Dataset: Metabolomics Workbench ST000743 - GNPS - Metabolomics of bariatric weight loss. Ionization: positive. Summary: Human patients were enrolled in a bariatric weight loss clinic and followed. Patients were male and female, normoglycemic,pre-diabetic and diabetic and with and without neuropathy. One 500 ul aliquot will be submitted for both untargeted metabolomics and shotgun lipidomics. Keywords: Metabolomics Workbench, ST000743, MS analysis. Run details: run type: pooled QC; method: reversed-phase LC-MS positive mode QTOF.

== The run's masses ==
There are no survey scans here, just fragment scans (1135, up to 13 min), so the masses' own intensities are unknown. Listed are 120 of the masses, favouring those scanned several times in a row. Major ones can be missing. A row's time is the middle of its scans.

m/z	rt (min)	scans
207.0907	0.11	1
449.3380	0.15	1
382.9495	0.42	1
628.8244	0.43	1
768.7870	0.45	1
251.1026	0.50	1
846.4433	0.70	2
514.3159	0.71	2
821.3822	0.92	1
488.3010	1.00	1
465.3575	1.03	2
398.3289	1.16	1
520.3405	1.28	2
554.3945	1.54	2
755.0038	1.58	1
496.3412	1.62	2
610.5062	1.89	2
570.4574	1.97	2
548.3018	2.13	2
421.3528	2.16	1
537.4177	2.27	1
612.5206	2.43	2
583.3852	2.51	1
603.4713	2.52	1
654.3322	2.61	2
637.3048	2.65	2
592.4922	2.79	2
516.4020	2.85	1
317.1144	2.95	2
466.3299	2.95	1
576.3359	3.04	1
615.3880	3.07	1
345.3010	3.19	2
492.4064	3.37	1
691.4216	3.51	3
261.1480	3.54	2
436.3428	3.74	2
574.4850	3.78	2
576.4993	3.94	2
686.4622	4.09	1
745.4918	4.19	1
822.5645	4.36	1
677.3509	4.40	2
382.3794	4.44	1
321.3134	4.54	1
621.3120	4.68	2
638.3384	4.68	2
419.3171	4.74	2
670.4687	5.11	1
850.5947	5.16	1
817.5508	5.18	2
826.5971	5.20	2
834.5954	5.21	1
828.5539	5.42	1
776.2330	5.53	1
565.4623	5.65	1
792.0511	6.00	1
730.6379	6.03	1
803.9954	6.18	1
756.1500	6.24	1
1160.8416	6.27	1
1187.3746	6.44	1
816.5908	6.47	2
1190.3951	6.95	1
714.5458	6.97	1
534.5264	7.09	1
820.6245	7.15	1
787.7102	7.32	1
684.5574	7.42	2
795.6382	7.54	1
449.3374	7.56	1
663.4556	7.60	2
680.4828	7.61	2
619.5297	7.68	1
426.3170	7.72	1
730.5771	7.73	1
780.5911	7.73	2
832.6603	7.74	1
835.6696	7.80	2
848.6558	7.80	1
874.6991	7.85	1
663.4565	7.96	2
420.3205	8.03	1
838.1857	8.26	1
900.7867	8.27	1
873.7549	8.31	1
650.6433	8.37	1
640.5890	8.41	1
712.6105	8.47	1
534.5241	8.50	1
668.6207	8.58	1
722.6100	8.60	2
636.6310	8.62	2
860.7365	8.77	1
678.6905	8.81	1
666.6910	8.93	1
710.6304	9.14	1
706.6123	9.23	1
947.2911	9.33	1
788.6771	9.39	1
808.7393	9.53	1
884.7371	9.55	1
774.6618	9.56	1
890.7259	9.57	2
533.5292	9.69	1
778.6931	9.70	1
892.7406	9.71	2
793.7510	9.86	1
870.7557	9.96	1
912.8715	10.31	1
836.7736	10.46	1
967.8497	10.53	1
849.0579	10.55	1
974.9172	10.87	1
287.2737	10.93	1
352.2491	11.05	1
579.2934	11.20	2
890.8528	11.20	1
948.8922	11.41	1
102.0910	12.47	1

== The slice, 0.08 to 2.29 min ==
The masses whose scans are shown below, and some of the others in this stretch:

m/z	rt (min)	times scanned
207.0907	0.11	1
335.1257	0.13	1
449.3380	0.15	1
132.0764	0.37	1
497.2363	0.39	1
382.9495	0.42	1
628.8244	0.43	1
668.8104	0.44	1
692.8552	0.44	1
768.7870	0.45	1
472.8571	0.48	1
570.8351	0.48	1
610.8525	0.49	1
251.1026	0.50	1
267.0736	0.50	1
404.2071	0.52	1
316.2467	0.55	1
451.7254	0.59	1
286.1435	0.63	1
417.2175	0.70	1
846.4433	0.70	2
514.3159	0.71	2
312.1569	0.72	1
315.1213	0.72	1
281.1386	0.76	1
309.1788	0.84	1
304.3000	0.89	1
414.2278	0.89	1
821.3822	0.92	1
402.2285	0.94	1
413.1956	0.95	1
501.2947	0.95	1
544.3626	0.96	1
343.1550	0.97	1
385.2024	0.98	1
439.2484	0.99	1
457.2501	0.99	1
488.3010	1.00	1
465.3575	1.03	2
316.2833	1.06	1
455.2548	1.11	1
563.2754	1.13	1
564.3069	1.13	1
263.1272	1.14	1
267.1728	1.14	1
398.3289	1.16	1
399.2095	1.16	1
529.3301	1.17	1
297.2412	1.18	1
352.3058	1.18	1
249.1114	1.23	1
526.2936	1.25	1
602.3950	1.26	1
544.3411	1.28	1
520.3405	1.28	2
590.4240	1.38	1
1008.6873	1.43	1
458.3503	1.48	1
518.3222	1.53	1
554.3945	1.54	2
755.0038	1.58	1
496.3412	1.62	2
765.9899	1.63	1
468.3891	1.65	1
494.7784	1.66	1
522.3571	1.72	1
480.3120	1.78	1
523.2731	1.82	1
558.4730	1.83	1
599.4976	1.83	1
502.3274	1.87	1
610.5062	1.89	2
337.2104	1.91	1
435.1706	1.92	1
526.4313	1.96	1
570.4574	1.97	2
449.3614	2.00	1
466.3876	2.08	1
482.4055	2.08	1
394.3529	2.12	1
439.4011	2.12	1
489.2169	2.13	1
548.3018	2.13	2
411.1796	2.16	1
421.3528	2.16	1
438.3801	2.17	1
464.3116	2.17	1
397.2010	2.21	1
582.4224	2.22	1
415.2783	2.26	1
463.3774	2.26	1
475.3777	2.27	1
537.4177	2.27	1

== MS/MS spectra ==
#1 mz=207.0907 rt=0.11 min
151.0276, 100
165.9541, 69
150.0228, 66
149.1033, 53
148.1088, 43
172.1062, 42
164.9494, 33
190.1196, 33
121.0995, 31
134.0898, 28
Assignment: Neutral losses: C4H8 to 151.0276.

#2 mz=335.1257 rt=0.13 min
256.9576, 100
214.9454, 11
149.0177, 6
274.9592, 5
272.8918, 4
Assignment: Ion formula C19H20NaO4+; adduct and structure open. Another ion of the same compound would help confirm this.

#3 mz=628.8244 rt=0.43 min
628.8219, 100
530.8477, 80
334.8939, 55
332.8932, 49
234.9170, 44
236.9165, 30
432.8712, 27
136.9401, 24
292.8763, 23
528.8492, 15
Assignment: Likely inorganic or metal-containing ion. Confidence 0.80.

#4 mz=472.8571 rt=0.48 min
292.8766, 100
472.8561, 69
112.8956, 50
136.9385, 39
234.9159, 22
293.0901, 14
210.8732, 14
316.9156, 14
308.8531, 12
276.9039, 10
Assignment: Likely inorganic or metal-containing ion. Confidence 0.80.

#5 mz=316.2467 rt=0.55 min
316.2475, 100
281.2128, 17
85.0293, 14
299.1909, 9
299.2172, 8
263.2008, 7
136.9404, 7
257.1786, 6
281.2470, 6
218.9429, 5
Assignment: Small ions: 85.0293 C4H5O2+.

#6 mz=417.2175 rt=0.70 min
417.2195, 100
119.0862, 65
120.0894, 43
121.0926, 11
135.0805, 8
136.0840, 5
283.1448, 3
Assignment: Candidate ion formulas, none certain: C26H29N2O3+ 0.52; C18H33N4O5S+ 0.10. The first would be C26H28N2O3 as [M+H]+. Under C26H29N2O3+: fragments: 283.1448 C17H19N2O2+, 135.0805 C9H11O+, 119.0862 C9H11+.

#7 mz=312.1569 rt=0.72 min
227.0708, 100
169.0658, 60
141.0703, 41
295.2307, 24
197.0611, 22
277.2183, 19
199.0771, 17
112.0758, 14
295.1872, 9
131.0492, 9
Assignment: Small ions: 141.0703 C11H9+, 112.0758 C6H10NO+.

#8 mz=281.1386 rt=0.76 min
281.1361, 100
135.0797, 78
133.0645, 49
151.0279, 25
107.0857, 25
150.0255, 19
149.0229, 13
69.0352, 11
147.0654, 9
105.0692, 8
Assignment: Neutral losses: C6H10O4 to 135.0797. Small ions: 107.0857 C8H11+, 105.0692 C8H9+.

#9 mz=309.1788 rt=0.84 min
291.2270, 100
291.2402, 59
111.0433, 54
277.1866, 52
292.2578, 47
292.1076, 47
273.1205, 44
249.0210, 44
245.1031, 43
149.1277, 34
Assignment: Small ions: 149.1277 C6H17N2O2+.

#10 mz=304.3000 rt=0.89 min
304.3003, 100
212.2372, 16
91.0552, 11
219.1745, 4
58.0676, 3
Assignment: Ion formula C21H38N+; adduct and structure open. Confidence 1.00.
Annotated peaks: m/z 91.0552 C7H7+; m/z 212.2372 C14H30N+ (loss of C7H8); m/z 304.3003 precursor

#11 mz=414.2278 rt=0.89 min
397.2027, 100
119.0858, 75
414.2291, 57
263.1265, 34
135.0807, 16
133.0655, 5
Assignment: C24H32NO5+; most likely C24H28O5 as [M+NH4]+. No structure assigned. Confidence 0.88.
Annotated peaks: m/z 119.0858 C9H11+; m/z 133.0655 C9H9O+; m/z 135.0807 C9H11O+; m/z 263.1265 C15H19O4+; m/z 397.2027 C24H29O5+ (loss of NH3); m/z 414.2291 precursor

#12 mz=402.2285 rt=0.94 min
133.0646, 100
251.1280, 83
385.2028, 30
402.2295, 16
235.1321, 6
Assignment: Ion formula probably C23H32NO5+. Confidence 0.67.
Annotated peaks: m/z 133.0646 C9H9O+; m/z 235.1321 C14H19O3+; m/z 251.1280 C14H19O4+; m/z 385.2028 C23H29O5+ (loss of NH3); m/z 402.2295 precursor

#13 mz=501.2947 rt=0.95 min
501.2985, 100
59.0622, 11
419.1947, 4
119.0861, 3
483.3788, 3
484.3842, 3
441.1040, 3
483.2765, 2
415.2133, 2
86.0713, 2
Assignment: Small ions: 119.0861 C9H11+, 86.0713 C3H8N3+.

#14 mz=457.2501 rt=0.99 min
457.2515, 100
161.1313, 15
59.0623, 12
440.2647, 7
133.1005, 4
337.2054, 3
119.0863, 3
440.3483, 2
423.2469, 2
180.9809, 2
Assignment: Small ions: 133.1005 C10H13+, 119.0863 C9H11+.

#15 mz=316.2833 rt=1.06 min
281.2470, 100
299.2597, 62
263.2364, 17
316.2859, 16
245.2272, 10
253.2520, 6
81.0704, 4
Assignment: C18H38NO3+; most likely C18H34O3 as [M+NH4]+. No structure assigned. Confidence 0.98. Class: Fatty Acyls.
Annotated peaks: m/z 81.0704 C6H9+; m/z 245.2272 C18H29+; m/z 253.2520 C17H33O+ (loss of CH5NO2); m/z 263.2364 C18H31O+ (loss of 2 H2O + NH3); m/z 281.2470 C18H33O2+ (loss of H2O + NH3); m/z 299.2597 C18H35O3+ (loss of NH3); m/z 316.2859 precursor
Ranked candidates for C18H34O3 [M+NH4]+: 0.19 10-Oxooctadecanoic acid, CCCCCCCCC(=O)CCCCCCCCC(=O)O; 0.13 FA 18:1+1O, CCCCCCCCC1OC1CCCCCCCC(=O)O; 0.10 9-Oxooctadecanoic acid, CCCCCCCCCC(=O)CCCCCCCC(=O)O; 0.03 8-oxo-octadecanoic acid, CCCCCCCCCCC(=O)CCCCCCC(=O)O; 0.03 12-Oxooctadecanoic acid, CCCCCCC(=O)CCCCCCCCCCC(=O)O; 0.52 other

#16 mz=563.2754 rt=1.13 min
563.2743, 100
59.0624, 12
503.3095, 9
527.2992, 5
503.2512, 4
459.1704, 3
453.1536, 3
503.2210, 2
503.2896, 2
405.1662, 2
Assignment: Neutral losses: HCl to 527.2992, C2H4O2 to 503.2512.

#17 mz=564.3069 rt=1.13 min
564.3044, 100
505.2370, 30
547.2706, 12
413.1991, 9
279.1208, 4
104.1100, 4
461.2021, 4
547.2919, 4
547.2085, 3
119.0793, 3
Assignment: Ion formula probably C28H48NNaO7P+. Another ion of the same compound would help confirm this.

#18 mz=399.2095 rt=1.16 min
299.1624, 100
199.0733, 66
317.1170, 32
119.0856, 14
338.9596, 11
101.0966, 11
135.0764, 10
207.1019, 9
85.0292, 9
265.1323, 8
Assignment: Small ions: 119.0856 C9H11+, 101.0966 C6H13O+, 85.0292 C4H5O2+.

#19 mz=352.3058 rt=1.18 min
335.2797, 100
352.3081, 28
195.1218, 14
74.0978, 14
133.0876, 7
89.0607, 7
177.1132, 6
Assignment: C18H42NO5+; most likely C18H38O5 as [M+NH4]+. No structure assigned. Confidence 0.92.
Annotated peaks: m/z 195.1218 C8H19O5+; m/z 335.2797 C18H39O5+ (loss of NH3); m/z 352.3081 precursor
Ranked candidates for C18H38O5 [M+NH4]+: 0.49 2-[2-[2-(2-decoxyethoxy)ethoxy]ethoxy]ethanol, CCCCCCCCCCOCCOCCOCCOCCO; 0.04 2-[2-[2-[2-(8-methylnonoxy)ethoxy]ethoxy]ethoxy]ethanol, CC(C)CCCCCCCOCCOCCOCCOCCO; 0.47 other

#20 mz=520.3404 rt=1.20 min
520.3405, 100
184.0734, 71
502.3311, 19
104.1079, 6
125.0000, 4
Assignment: Fragments are those of a lysophosphatidylcholine. Mass fits LPC 18:2, C26H50NO7P, as [M+H]+.
Annotated peaks: m/z 104.1079 C5H14NO+; m/z 125.0000 C2H6O4P+; m/z 184.0734 C5H15NO4P+; m/z 502.3311 C26H49NO6P+ (loss of H2O); m/z 520.3405 precursor

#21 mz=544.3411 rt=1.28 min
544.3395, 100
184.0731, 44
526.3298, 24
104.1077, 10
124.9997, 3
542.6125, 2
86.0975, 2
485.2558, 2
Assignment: LPC 20:4, C28H50NO7P, [M+H]+; lysophosphatidylcholine by its class-specific fragments.
Annotated peaks: m/z 104.1077 C5H14NO+; m/z 124.9997 C2H6O4P+; m/z 184.0731 C5H15NO4P+; m/z 526.3298 C28H49NO6P+ (loss of H2O); m/z 544.3395 precursor

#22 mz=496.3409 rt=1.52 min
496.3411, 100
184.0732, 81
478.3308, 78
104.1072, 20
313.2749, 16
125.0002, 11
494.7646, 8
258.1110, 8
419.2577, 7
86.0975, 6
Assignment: Level 3: LPC 16:0 | C24H50NO7P | [M+H]+.
Annotated peaks: m/z 104.1072 C5H14NO+; m/z 125.0002 C2H6O4P+; m/z 184.0732 C5H15NO4P+; m/z 258.1110 C8H21NO6P+; m/z 313.2749 C19H37O3+; m/z 419.2577 C21H40O6P+; m/z 478.3308 C24H49NO6P+ (loss of H2O); m/z 496.3411 precursor

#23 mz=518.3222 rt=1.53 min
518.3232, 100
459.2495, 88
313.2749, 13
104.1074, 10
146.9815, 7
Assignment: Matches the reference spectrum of LPC 16:0: C24H50NO7P, ion [M+Na]+.
Annotated peaks: m/z 104.1074 C5H14NO+; m/z 146.9815 C2H5NaO4P+; m/z 313.2749 C19H37O3+; m/z 459.2495 C21H41NaO7P+ (loss of C3H9N); m/z 518.3232 precursor

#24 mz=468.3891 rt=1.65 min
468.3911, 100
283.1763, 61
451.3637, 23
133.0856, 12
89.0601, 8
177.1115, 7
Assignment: C24H54NO7+; most likely C24H50O7 as [M+NH4]+. No structure assigned. Confidence 0.98.
Annotated peaks: m/z 283.1763 C12H27O7+; m/z 451.3637 C24H51O7+ (loss of NH3); m/z 468.3911 precursor
Ranked candidates for C24H50O7 [M+NH4]+: 0.45 Hexaethylene glycol monododecyl ether, CCCCCCCCCCCCOCCOCCOCCOCCOCCOCCO; 0.04 CCCCCCCCCCC(C)OCCOCCOCCOCCOCCOCCO (in silico); 0.03 CCCCCCCC(CCCC)OCCOCCOCCOCCOCCOCCO; 0.48 other

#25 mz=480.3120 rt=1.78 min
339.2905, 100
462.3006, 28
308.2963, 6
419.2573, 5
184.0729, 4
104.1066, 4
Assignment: LPE 18:1, C23H46NO7P, [M+H]+; lysophosphatidylethanolamine by its class-specific fragments.
Annotated peaks: m/z 308.2963 C20H38NO+; m/z 339.2905 C21H39O3+; m/z 419.2573 C21H40O6P+ (loss of C2H7NO)

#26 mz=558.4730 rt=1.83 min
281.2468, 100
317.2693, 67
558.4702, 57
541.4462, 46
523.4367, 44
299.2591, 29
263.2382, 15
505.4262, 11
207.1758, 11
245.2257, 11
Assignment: Ion formula probably C32H64NO6+. Confidence 0.89.
Annotated peaks: m/z 245.2257 C18H29+; m/z 263.2382 C18H31O+; m/z 281.2468 C18H33O2+; m/z 299.2591 C18H35O3+; m/z 317.2693 C18H37O4+; m/z 505.4262 C32H57O4+ (loss of 2 H2O + NH3); m/z 523.4367 C32H59O5+ (loss of H2O + NH3); m/z 541.4462 C32H61O6+ (loss of NH3); m/z 558.4702 precursor

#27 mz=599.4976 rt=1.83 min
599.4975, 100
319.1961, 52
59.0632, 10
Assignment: Ion formula probably C34H67N2O6+. Another ion of the same compound would help confirm this.

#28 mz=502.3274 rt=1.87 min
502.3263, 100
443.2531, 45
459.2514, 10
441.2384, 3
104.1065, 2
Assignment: Likely the lipid LPC O-16:1 (C24H50NO6P, [M+Na]+). Confidence 0.83.
Annotated peaks: m/z 104.1065 C5H14NO+; m/z 443.2531 C21H41NaO6P+ (loss of C3H9N); m/z 502.3263 precursor

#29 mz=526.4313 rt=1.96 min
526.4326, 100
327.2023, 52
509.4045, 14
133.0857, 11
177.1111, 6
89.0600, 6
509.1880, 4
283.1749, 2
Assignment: C27H60NO8+; most likely C27H56O8 as [M+NH4]+. No structure assigned. Confidence 0.92.
Annotated peaks: m/z 283.1749 C12H27O7+; m/z 327.2023 C14H31O8+; m/z 509.4045 C27H57O8+ (loss of NH3); m/z 526.4326 precursor

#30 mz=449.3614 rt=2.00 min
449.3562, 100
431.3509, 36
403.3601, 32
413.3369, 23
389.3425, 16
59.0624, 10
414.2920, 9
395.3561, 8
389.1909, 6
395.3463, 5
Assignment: Neutral losses: H2O to 431.3509.

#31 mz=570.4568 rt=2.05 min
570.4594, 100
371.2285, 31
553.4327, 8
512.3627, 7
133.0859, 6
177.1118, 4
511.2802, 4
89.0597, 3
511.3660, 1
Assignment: C29H64NO9+; most likely C29H60O9 as [M+NH4]+. No structure assigned. Confidence 0.95. Class: Organooxygen compounds.
Annotated peaks: m/z 89.0597 C4H9O2+; m/z 133.0859 C6H13O3+; m/z 177.1118 C8H17O4+; m/z 371.2285 C16H35O9+; m/z 553.4327 C29H61O9+ (loss of NH3); m/z 570.4594 precursor
Ranked candidates for C29H60O9 [M+NH4]+: 0.23 CCCCCCCCCCCC(C)OCCOCCOCCOCCOCCOCCOCCOCCO; 0.06 CCCCCCCCCCCCCOCCOCCOCCOCCOCCOCCOCCOCCO; 0.03 CCCCCCC(CCCCCC)OCCOCCOCCOCCOCCOCCOCCOCCO (in silico); 0.68 other

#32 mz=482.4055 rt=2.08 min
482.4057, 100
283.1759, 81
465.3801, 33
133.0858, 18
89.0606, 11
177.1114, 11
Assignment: C25H56NO7+; most likely C25H52O7 as [M+NH4]+. No structure assigned. Confidence 0.94. Class: Organooxygen compounds.
Annotated peaks: m/z 283.1759 C12H27O7+; m/z 465.3801 C25H53O7+ (loss of NH3); m/z 482.4057 precursor
Ranked candidates for C25H52O7 [M+NH4]+: 0.22 CCCCCCCCCCCCCOCCOCCOCCOCCOCCOCCO; 0.10 CCCCCCCCCCCC(C)OCCOCCOCCOCCOCCOCCO (in silico); 0.68 other

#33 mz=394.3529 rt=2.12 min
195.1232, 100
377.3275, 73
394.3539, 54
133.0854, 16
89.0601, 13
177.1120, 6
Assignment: C21H48NO5+; most likely C21H44O5 as [M+NH4]+. No structure assigned. Confidence 0.95. Class: Organooxygen compounds.
Annotated peaks: m/z 195.1232 C8H19O5+; m/z 377.3275 C21H45O5+ (loss of NH3); m/z 394.3539 precursor
Ranked candidates for C21H44O5 [M+NH4]+: 0.26 2-[2-[2-(2-tridecoxyethoxy)ethoxy]ethoxy]ethanol, CCCCCCCCCCCCCOCCOCCOCCOCCO; 0.03 2-[2-[2-[2-(11-methyldodecoxy)ethoxy]ethoxy]ethoxy]ethanol, CC(C)CCCCCCCCCCOCCOCCOCCOCCO; 0.71 other

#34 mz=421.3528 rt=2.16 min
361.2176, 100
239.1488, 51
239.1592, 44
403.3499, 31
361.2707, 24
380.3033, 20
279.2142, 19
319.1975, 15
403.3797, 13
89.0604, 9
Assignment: Ion formula C23H49O6+; adduct and structure open. Another ion of the same compound would help confirm this.

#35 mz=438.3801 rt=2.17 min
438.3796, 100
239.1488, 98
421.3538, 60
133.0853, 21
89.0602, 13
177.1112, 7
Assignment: C23H52NO6+; most likely C23H48O6 as [M+NH4]+. No structure assigned. Confidence 0.98.
Annotated peaks: m/z 239.1488 C10H23O6+; m/z 421.3538 C23H49O6+ (loss of NH3); m/z 438.3796 precursor
Ranked candidates for C23H48O6 [M+NH4]+: 0.20 2-[2-[2-[2-(2-tridecoxyethoxy)ethoxy]ethoxy]ethoxy]ethanol, CCCCCCCCCCCCCOCCOCCOCCOCCOCCO; 0.08 CCCCCCCCCCCC(C)OCCOCCOCCOCCOCCO (in silico); 0.03 CC(C)CC(C)CCCC(C)CCOCCOCCOCCOCCOCCO; 0.69 other

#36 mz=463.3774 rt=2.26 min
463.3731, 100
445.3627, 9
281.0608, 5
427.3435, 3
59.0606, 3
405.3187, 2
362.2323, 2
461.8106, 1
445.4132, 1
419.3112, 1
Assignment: Small ions: 59.0606 C2H7N2+.

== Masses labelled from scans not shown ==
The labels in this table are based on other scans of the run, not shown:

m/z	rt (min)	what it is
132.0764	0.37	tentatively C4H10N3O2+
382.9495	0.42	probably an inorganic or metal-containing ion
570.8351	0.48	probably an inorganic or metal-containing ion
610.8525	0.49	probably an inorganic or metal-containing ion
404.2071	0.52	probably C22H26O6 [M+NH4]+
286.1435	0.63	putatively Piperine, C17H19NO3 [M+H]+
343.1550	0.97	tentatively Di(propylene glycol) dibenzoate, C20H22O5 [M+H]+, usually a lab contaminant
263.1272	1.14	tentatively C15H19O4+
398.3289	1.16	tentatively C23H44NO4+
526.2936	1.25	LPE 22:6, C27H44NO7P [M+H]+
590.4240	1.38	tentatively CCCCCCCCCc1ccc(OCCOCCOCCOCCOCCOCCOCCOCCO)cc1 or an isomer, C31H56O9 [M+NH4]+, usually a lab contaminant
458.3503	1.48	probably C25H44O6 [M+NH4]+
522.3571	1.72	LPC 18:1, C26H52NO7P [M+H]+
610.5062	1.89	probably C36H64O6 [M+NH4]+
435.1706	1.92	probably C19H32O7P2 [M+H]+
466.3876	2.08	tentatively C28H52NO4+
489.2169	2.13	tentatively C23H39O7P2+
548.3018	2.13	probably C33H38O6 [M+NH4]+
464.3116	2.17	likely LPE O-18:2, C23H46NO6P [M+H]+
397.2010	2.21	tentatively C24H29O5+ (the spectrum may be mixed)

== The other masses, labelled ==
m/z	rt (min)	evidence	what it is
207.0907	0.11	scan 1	unassigned
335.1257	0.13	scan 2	probably C19H20NaO4+
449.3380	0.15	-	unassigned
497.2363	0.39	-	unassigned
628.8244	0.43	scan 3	probably an inorganic or metal-containing ion
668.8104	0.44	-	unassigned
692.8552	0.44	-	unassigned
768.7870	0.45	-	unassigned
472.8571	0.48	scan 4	probably an inorganic or metal-containing ion
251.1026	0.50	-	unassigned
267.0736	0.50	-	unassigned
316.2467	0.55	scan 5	unassigned
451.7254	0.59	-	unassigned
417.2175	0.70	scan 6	unassigned
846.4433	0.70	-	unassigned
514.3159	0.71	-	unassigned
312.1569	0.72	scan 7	unassigned
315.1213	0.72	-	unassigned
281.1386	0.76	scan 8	unassigned
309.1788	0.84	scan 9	unassigned
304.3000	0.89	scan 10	C21H38N+
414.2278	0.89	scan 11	probably C24H28O5 [M+NH4]+
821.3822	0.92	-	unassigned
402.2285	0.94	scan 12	tentatively C23H32NO5+
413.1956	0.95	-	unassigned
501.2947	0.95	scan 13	unassigned
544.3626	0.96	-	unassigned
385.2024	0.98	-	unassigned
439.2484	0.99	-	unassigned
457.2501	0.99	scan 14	unassigned
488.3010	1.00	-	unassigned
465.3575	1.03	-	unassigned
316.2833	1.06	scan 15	probably C18H34O3 [M+NH4]+
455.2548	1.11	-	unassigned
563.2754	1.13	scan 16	unassigned
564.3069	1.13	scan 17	tentatively C28H48NNaO7P+
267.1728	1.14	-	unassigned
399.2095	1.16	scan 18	unassigned
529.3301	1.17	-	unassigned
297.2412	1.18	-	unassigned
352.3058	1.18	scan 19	probably C18H38O5 [M+NH4]+
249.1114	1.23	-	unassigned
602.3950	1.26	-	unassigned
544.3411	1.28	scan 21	LPC 20:4, C28H50NO7P [M+H]+
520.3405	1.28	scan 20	LPC 18:2, C26H50NO7P [M+H]+
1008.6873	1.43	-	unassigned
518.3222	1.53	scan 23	putatively LPC 16:0, C24H50NO7P [M+Na]+
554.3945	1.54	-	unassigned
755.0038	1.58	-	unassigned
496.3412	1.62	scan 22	LPC 16:0, C24H50NO7P [M+H]+
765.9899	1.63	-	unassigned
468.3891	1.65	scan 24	probably C24H50O7 [M+NH4]+, in a PEG-type series, so probably a contaminant
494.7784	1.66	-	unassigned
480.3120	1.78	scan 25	LPE 18:1, C23H46NO7P [M+H]+
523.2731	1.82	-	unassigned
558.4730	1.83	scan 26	tentatively C32H64NO6+
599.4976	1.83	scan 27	tentatively C34H67N2O6+
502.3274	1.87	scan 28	likely LPC O-16:1, C24H50NO6P [M+Na]+
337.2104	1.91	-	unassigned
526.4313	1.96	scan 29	probably C27H56O8 [M+NH4]+, in a PEG-type series, so probably a contaminant
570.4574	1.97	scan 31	probably C29H60O9 [M+NH4]+, in a PEG-type series, so probably a contaminant
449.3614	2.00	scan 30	unassigned
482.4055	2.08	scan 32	probably C25H52O7 [M+NH4]+, in a PEG-type series, so probably a contaminant
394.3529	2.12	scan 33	probably C21H44O5 [M+NH4]+, in a PEG-type series, so probably a contaminant
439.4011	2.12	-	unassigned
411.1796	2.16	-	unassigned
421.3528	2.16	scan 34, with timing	probably [M+H]+ of the molecule that gives 438.3801 (C23H48O6), in a PEG-type series, so probably a contaminant
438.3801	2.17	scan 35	probably C23H48O6 [M+NH4]+, in a PEG-type series, so probably a contaminant
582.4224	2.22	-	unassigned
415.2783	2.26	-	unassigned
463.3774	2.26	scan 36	unassigned
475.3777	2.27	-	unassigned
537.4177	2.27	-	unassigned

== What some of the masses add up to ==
- At 2.17 min, 2 masses probably come from one molecule, C23H48O6, in a PEG-type series, so probably a contaminant: 438.3801 [M+NH4]+ and 421.3528 [M+H]+.